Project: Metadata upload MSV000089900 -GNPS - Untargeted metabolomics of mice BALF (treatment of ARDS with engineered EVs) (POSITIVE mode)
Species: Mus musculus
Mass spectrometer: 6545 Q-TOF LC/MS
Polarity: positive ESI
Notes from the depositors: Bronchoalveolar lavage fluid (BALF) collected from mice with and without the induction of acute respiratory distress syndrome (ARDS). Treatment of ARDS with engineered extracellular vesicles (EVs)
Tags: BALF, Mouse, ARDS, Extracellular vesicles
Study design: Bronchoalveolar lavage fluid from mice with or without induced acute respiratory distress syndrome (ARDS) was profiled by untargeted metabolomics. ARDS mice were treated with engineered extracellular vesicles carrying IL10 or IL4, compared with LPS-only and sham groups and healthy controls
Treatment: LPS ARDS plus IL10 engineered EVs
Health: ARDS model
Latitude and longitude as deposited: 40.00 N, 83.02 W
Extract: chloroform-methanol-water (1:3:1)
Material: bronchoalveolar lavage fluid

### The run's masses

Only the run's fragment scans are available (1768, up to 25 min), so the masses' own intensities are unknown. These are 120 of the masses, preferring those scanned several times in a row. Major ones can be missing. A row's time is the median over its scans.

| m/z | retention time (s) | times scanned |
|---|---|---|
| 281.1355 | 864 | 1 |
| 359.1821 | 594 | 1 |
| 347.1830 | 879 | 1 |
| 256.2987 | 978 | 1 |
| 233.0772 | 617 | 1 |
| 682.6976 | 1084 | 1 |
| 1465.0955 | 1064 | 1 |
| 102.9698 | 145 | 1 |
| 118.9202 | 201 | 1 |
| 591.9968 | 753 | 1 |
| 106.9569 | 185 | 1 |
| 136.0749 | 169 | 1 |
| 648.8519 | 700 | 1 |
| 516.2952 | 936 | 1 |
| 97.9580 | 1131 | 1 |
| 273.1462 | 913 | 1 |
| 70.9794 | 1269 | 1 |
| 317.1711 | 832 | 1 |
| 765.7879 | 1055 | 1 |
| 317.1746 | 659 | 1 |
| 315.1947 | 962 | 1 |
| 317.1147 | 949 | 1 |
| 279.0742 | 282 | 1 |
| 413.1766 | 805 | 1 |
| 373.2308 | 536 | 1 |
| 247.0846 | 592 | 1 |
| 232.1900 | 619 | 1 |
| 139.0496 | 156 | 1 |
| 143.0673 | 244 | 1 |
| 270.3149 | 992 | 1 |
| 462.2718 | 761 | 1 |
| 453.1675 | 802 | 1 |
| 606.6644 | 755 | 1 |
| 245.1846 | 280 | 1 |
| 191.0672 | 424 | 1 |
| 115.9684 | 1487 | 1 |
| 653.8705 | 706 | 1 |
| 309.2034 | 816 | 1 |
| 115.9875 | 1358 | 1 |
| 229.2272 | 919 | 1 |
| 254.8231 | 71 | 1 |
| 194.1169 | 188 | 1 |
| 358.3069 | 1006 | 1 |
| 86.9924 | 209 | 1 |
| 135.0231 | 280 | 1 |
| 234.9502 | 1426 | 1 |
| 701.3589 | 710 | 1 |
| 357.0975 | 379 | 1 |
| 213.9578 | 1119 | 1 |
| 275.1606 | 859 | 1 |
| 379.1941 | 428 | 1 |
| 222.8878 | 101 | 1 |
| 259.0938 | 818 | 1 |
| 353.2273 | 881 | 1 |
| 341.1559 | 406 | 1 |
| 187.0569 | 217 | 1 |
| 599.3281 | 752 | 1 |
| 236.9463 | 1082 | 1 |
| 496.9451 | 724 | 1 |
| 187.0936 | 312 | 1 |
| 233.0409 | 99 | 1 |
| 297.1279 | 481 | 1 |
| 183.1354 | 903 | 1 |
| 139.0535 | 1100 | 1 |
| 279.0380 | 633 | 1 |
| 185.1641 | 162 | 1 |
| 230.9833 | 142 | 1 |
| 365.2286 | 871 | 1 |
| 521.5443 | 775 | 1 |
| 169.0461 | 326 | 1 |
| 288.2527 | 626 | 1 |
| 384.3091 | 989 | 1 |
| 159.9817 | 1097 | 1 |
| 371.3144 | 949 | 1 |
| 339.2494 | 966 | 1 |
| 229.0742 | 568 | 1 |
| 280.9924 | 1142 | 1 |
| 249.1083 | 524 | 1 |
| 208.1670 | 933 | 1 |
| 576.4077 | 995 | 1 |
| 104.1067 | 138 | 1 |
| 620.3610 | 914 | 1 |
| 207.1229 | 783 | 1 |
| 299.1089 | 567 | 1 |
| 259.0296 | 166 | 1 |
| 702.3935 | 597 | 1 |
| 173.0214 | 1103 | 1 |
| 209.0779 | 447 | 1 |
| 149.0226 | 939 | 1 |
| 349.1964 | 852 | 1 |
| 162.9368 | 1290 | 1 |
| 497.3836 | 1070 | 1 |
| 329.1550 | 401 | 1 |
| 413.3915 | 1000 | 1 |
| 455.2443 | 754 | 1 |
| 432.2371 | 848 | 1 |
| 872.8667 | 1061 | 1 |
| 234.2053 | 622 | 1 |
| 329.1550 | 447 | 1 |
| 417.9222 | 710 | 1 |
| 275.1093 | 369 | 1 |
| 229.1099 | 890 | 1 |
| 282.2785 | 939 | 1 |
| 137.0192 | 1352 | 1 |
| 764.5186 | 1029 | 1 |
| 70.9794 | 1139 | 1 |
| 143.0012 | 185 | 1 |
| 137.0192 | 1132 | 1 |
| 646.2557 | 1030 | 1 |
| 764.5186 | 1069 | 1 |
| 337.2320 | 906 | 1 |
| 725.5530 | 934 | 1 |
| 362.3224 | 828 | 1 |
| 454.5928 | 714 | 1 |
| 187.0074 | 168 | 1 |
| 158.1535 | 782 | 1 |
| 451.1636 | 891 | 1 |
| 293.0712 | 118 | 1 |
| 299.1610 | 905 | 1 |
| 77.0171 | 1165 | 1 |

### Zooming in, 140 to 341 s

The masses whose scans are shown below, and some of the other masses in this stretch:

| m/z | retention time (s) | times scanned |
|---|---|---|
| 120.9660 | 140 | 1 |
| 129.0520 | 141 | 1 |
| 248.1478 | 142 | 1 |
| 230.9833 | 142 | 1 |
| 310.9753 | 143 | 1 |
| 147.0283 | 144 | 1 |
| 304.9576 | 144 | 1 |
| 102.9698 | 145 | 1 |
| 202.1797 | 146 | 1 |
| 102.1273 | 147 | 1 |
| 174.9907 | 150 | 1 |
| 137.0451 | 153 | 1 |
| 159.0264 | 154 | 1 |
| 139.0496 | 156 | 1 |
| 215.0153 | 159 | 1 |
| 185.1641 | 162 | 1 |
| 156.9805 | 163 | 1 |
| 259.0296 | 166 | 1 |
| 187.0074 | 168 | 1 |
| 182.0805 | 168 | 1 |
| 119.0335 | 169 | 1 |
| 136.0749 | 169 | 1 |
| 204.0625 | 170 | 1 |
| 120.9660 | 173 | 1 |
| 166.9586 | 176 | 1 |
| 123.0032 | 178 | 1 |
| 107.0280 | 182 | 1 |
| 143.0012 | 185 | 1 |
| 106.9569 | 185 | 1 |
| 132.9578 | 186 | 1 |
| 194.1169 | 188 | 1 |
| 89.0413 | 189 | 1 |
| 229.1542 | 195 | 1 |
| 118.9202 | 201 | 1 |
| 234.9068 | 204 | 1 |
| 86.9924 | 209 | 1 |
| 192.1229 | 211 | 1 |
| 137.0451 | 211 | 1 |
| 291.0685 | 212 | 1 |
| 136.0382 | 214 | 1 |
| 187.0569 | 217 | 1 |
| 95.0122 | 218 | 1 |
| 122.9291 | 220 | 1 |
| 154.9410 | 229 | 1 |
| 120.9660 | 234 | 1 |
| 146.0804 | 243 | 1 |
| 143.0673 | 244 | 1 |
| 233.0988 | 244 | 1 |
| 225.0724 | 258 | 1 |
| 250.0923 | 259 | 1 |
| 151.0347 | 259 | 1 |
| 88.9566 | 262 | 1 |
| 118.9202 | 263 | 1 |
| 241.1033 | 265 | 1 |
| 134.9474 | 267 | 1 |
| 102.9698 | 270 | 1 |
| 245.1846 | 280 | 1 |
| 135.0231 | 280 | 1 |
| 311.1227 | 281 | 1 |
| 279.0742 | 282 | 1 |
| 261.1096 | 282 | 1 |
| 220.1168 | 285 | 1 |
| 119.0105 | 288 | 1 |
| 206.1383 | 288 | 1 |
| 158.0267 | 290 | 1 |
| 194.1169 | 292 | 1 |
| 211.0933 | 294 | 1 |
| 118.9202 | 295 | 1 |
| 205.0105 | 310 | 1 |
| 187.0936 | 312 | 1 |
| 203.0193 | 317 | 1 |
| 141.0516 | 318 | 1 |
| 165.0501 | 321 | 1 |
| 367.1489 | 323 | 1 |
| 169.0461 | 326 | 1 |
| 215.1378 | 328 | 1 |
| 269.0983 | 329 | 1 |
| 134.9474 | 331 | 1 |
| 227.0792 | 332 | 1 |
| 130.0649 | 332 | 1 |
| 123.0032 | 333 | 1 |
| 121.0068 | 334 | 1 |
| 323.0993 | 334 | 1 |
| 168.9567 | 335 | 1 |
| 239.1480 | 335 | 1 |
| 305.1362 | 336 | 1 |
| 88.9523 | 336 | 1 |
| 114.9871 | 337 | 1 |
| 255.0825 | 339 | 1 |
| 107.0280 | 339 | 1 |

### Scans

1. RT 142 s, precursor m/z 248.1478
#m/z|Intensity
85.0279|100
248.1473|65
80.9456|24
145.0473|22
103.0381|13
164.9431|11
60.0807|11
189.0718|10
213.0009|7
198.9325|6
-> Tentatively the lipid CAR 4:0;O (C11H21NO5, [M+H]+). A better scan would help confirm this. (p = 0.56).
Assigned peaks: 60.0807 C3H10N+; 85.0279 C4H5O2+; 103.0381 C4H7O3+; 145.0473 C6H9O4+; 248.1473 C11H22NO5+ (precursor)

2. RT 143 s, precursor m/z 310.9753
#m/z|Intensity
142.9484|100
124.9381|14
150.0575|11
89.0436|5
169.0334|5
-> Tentative formulas, best first: C10H9FKN2O2S2+ 0.49. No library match.

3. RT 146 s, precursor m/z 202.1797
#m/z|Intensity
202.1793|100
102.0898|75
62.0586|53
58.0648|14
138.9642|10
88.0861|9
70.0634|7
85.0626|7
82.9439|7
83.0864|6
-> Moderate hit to 4-Hydroxy-1-(2-hydroxyethyl)-2,2,6,6-tetramethylpiperidine, CC1(C)CC(O)CC(C)(C)N1CCO; C11H23NO2 as [M+H]+. The formula is firmer than the structure.
Assigned peaks: 58.0648 C3H8N+; 62.0586 C2H8NO+; 83.0864 C6H11+; 85.0626 C5H9O+; 102.0898 C5H12NO+; 202.1793 C11H24NO2+ (precursor)

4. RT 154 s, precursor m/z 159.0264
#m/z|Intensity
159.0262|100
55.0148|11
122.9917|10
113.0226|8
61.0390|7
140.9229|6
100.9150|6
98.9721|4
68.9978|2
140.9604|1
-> Ion formula probably C5H4N4NaO+. Another ion of the same compound would help confirm this.

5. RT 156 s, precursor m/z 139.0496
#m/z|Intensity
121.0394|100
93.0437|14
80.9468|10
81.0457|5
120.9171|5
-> C6H7N2O2+; most likely C6H6N2O2 as [M+H]+. No structure assigned. (p = 0.96).
Assigned peaks: 81.0457 C4H5N2+ (C2H2O2 lost); 93.0437 C5H5N2+ (CH2O2 lost); 121.0394 C6H5N2O+ (H2O lost)

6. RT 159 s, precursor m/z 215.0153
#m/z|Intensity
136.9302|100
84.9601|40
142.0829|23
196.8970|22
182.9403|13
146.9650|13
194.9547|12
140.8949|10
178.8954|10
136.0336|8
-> Reads as inorganic or metal-containing ion. A better scan would help confirm this. (p = 0.73)

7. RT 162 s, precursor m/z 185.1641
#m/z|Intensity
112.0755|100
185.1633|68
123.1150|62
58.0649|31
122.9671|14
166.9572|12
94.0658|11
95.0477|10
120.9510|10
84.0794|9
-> Ion formula C10H21N2O+; adduct and structure open. (p = 1.00).
Assigned peaks: 58.0649 C3H8N+; 84.0794 C5H10N+; 94.0658 C6H8N+; 95.0477 C6H7O+; 112.0755 C6H10NO+ (C4H11N lost); 123.1150 C9H15+ (CH6N2O lost); 185.1633 C10H21N2O+ (precursor)

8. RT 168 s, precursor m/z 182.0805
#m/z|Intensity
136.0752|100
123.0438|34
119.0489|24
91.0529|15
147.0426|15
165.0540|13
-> Ion formula C9H12NO3+; adduct and structure open. (p = 1.00).
Assigned peaks: 91.0529 C7H7+ (C2H5NO3 lost); 119.0489 C8H7O+ (CH5NO2 lost); 123.0438 C7H7O2+ (C2H5NO lost); 136.0752 C8H10NO+ (CH2O2 lost); 147.0426 C9H7O2+ (H2O + NH3 lost); 165.0540 C9H9O3+ (NH3 lost)

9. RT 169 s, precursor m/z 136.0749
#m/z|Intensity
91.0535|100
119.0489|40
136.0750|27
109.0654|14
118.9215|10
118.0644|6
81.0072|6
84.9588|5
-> Ion formula C8H10NO+; adduct and structure open. Possibly formed in the source. (p = 1.00).
Assigned peaks: 91.0535 C7H7+ (CH3NO lost); 109.0654 C7H9O+ (HCN lost); 118.0644 C8H8N+ (H2O lost); 119.0489 C8H7O+ (NH3 lost); 136.0750 C8H10NO+ (precursor)

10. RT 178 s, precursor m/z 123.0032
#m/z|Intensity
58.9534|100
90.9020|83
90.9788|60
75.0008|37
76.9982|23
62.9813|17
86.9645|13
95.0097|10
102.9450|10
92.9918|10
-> Reads as inorganic or metal-containing ion. A better scan would help confirm this. (p = 0.74)

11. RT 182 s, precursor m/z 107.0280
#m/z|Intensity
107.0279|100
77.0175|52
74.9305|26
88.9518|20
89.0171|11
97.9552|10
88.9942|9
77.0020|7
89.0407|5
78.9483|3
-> Precursor loses H2O to 89.0171, CH2O to 77.0175. No formula scored well. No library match.

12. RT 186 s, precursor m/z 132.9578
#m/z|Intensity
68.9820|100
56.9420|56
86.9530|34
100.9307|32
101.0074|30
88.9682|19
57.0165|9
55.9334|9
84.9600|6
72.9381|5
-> Reads as inorganic or metal-containing ion. (p = 0.80)

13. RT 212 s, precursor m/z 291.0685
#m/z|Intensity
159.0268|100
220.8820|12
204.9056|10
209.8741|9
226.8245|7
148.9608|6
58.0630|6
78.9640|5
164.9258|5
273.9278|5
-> Precursor loses C5H8O4 to 159.0268. No formula scored well. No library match.

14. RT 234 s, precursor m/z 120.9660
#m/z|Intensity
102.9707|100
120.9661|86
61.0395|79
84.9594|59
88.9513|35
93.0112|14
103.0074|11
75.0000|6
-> Reads as inorganic or metal-containing ion. (p = 0.80)

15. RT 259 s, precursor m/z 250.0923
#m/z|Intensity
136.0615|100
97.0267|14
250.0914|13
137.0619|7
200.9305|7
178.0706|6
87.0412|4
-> Ion formula C10H12N5O3+; adduct and structure open. (p = 1.00).
Assigned peaks: 136.0615 C5H6N5+; 178.0706 C7H8N5O+ (C3H4O2 lost); 250.0914 C10H12N5O3+ (precursor)

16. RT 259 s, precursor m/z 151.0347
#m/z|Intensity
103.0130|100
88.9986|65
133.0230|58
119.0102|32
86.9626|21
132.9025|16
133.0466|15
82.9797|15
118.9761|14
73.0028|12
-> Precursor loses H2O to 133.0230. No formula scored well. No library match.

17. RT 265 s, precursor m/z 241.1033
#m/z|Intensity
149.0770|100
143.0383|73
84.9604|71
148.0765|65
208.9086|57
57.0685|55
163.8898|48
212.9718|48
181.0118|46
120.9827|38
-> No formula scored well. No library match.

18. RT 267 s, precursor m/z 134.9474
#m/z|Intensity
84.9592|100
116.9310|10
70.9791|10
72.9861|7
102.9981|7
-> Reads as inorganic or metal-containing ion. (p = 0.80)

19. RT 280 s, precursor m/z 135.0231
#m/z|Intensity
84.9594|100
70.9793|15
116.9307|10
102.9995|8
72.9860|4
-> Reads as inorganic or metal-containing ion. (p = 0.80)

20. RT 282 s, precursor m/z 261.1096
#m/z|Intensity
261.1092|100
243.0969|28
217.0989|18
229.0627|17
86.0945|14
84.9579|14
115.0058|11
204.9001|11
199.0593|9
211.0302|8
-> Precursor loses H2O to 243.0969. No formula scored well. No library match.

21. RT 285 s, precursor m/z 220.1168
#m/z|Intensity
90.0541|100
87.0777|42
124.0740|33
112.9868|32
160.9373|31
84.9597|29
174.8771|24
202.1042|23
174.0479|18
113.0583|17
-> Ion formula C9H18NO5+; adduct and structure open. (p = 0.91).
Structure candidates for C9H17NO5 [M+H]+, most likely first: pantothenic acid, CC(C)(CO)C(O)C(=O)NCCC(=O)O (0.35); none of these (0.65)
Assigned peaks: 90.0541 C3H8NO2+; 112.9868 C4HO4+; 113.0583 C6H9O2+; 124.0740 C7H10NO+; 202.1042 C9H16NO4+ (H2O lost)

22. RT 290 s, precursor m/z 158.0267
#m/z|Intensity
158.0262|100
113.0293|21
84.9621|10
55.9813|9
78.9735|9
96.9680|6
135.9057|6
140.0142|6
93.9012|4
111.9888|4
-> Tentatively Cc1ncsc1CC(=O)O (C6H7NO2S, [M+H]+).

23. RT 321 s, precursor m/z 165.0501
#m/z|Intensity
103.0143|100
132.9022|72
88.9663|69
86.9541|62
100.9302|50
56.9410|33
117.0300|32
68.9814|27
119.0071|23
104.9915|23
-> Precursor loses C2H6O to 119.0071. No formula scored well. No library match.

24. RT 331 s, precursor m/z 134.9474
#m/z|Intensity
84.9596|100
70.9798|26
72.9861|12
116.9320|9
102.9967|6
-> Reads as inorganic or metal-containing ion. (p = 0.80)

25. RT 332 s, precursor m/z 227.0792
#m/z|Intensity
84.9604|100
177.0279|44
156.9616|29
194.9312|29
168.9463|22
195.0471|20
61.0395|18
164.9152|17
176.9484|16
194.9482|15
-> Ion formula probably C11H12N2NaO2+. A better scan would help confirm this. Some main peaks are unassigned, so the spectrum may be mixed.

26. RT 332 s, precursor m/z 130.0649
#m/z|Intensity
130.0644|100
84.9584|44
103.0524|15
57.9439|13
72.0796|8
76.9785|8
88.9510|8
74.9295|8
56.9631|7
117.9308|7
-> Precursor loses HCN to 103.0524. No formula scored well. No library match.

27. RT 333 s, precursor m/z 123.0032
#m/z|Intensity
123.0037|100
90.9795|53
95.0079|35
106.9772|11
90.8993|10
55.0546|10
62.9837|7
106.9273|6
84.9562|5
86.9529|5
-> Reads as inorganic or metal-containing ion. (p = 0.80)

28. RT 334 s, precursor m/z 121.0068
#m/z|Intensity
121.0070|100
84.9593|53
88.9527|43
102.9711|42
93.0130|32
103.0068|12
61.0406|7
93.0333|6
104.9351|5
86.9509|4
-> Reads as inorganic or metal-containing ion. (p = 0.80)

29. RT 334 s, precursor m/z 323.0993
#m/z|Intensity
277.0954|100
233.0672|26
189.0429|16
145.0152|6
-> Reads as metal adduct ion. (p = 0.70)

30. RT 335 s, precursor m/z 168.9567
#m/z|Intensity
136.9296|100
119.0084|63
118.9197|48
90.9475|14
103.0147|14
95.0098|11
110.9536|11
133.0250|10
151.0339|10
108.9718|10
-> Reads as inorganic or metal-containing ion. (p = 0.80)

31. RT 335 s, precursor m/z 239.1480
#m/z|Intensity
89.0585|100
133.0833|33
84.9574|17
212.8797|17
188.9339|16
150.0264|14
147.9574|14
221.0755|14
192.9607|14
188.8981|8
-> [M+H]+ of C10H22O6; a weak lead is pentaethylene glycol, OCCOCCOCCOCCOCCO or something close to it. (p = 0.58).
Structure candidates for C10H22O6 [M+H]+, most likely first: pentaethylene glycol, OCCOCCOCCOCCOCCO (0.43); none of these (0.57)
Assigned peaks: 89.0585 C4H9O2+; 133.0833 C6H13O3+

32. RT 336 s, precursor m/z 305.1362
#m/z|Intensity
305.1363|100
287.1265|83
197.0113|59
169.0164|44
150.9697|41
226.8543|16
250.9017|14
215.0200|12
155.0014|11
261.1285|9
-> Ion formula probably C17H21O5+. Some main peaks are unassigned, so the spectrum may be mixed.

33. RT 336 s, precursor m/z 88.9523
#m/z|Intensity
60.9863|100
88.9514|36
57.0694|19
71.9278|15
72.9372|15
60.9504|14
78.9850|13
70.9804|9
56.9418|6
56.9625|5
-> Reads as inorganic or metal-containing ion. (p = 0.80)

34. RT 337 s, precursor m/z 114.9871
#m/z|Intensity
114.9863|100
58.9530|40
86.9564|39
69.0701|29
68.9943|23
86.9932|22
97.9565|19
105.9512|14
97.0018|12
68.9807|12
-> Reads as inorganic or metal-containing ion. A better scan would help confirm this. (p = 0.68)

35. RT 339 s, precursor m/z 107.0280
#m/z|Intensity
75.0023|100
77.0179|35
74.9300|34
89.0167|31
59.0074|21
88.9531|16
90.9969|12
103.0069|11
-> Precursor loses H2O to 89.0167, CH2O to 77.0179. No formula scored well. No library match.

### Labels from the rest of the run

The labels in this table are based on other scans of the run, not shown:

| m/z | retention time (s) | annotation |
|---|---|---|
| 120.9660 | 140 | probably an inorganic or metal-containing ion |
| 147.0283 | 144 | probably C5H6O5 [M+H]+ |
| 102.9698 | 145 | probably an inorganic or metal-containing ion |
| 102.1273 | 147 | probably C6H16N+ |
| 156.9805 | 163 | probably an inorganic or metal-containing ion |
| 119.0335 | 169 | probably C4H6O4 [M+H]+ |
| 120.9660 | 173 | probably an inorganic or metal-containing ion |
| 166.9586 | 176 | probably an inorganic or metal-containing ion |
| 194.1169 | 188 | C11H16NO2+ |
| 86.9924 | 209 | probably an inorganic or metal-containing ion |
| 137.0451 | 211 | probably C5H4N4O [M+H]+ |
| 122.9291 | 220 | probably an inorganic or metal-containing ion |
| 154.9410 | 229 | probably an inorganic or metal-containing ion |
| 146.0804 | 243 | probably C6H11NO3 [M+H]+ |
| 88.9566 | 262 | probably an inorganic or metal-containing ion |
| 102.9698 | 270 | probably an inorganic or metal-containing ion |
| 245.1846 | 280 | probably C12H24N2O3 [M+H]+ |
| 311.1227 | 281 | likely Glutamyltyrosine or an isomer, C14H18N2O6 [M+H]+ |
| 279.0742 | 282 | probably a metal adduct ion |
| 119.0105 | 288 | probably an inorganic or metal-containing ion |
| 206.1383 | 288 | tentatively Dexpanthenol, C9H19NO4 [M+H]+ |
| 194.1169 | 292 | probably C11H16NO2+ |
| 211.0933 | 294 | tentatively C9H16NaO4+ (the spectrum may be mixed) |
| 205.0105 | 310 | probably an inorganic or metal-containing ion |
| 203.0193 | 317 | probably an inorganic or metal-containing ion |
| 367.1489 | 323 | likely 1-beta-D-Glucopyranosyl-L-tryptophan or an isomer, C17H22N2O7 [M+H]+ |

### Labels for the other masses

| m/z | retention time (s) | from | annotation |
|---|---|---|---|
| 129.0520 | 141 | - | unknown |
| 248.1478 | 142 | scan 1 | tentatively CAR 4:0;O, C11H21NO5 [M+H]+ |
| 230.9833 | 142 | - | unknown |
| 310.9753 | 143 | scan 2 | unknown |
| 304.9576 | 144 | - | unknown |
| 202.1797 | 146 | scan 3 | tentatively 4-Hydroxy-1-(2-hydroxyethyl)-2,2,6,6-tetramethylpiperidine or an isomer, C11H23NO2 [M+H]+, usually a lab contaminant |
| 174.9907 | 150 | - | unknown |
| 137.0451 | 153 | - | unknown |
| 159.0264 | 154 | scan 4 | tentatively C5H4N4NaO+ |
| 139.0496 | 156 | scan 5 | probably C6H6N2O2 [M+H]+ |
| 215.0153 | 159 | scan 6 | probably an inorganic or metal-containing ion |
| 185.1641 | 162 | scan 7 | C10H21N2O+ |
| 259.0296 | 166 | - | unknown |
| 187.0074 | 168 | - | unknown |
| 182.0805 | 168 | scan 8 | C9H12NO3+ |
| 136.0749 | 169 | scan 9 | C8H10NO+ |
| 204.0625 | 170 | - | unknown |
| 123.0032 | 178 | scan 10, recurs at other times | probably an inorganic or metal-containing ion (perhaps background, or a peak's tail) |
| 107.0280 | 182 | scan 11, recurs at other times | unknown (perhaps background, or a peak's tail) |
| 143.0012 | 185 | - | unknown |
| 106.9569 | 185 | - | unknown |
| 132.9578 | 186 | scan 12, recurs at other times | probably an inorganic or metal-containing ion (perhaps background, or a peak's tail) |
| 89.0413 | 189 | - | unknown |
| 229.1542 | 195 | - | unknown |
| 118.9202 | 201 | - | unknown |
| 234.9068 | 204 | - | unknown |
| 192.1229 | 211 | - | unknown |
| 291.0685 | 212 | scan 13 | unknown |
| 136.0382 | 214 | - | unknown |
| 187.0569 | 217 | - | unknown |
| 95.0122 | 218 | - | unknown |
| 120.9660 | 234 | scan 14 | probably an inorganic or metal-containing ion |
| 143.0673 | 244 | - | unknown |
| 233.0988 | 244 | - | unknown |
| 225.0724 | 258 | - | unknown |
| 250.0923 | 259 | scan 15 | C10H12N5O3+ |
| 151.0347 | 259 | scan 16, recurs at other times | unknown (perhaps background, or a peak's tail) |
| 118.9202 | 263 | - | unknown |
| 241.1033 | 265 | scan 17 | unknown |
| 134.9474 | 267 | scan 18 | probably an inorganic or metal-containing ion |
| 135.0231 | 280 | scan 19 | probably an inorganic or metal-containing ion |
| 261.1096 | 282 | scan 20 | unknown |
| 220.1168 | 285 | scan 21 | C9H18NO5+ |
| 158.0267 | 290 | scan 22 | tentatively Cc1ncsc1CC(=O)O, C6H7NO2S [M+H]+ |
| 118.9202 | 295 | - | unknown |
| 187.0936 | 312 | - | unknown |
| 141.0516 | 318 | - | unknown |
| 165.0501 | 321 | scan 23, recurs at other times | unknown (perhaps background, or a peak's tail) |
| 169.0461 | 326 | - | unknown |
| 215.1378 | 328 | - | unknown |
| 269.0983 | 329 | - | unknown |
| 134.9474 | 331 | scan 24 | probably an inorganic or metal-containing ion |
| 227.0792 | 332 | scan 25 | tentatively C11H12N2NaO2+ (the spectrum may be mixed) |
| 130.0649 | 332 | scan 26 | unknown |
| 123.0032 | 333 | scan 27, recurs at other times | probably an inorganic or metal-containing ion (perhaps background, or a peak's tail) |
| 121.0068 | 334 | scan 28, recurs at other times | probably an inorganic or metal-containing ion (perhaps background, or a peak's tail) |
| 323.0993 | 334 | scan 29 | probably a metal adduct ion |
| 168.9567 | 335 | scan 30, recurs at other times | probably an inorganic or metal-containing ion (perhaps background, or a peak's tail) |
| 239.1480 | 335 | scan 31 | tentatively pentaethylene glycol or an isomer, C10H22O6 [M+H]+, usually a lab contaminant |
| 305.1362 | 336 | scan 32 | tentatively C17H21O5+ (the spectrum may be mixed) |
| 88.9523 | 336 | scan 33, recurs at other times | probably an inorganic or metal-containing ion (perhaps background, or a peak's tail) |
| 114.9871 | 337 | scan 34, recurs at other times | probably an inorganic or metal-containing ion (perhaps background, or a peak's tail) |
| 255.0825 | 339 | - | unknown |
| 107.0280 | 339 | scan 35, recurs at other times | unknown (perhaps background, or a peak's tail) |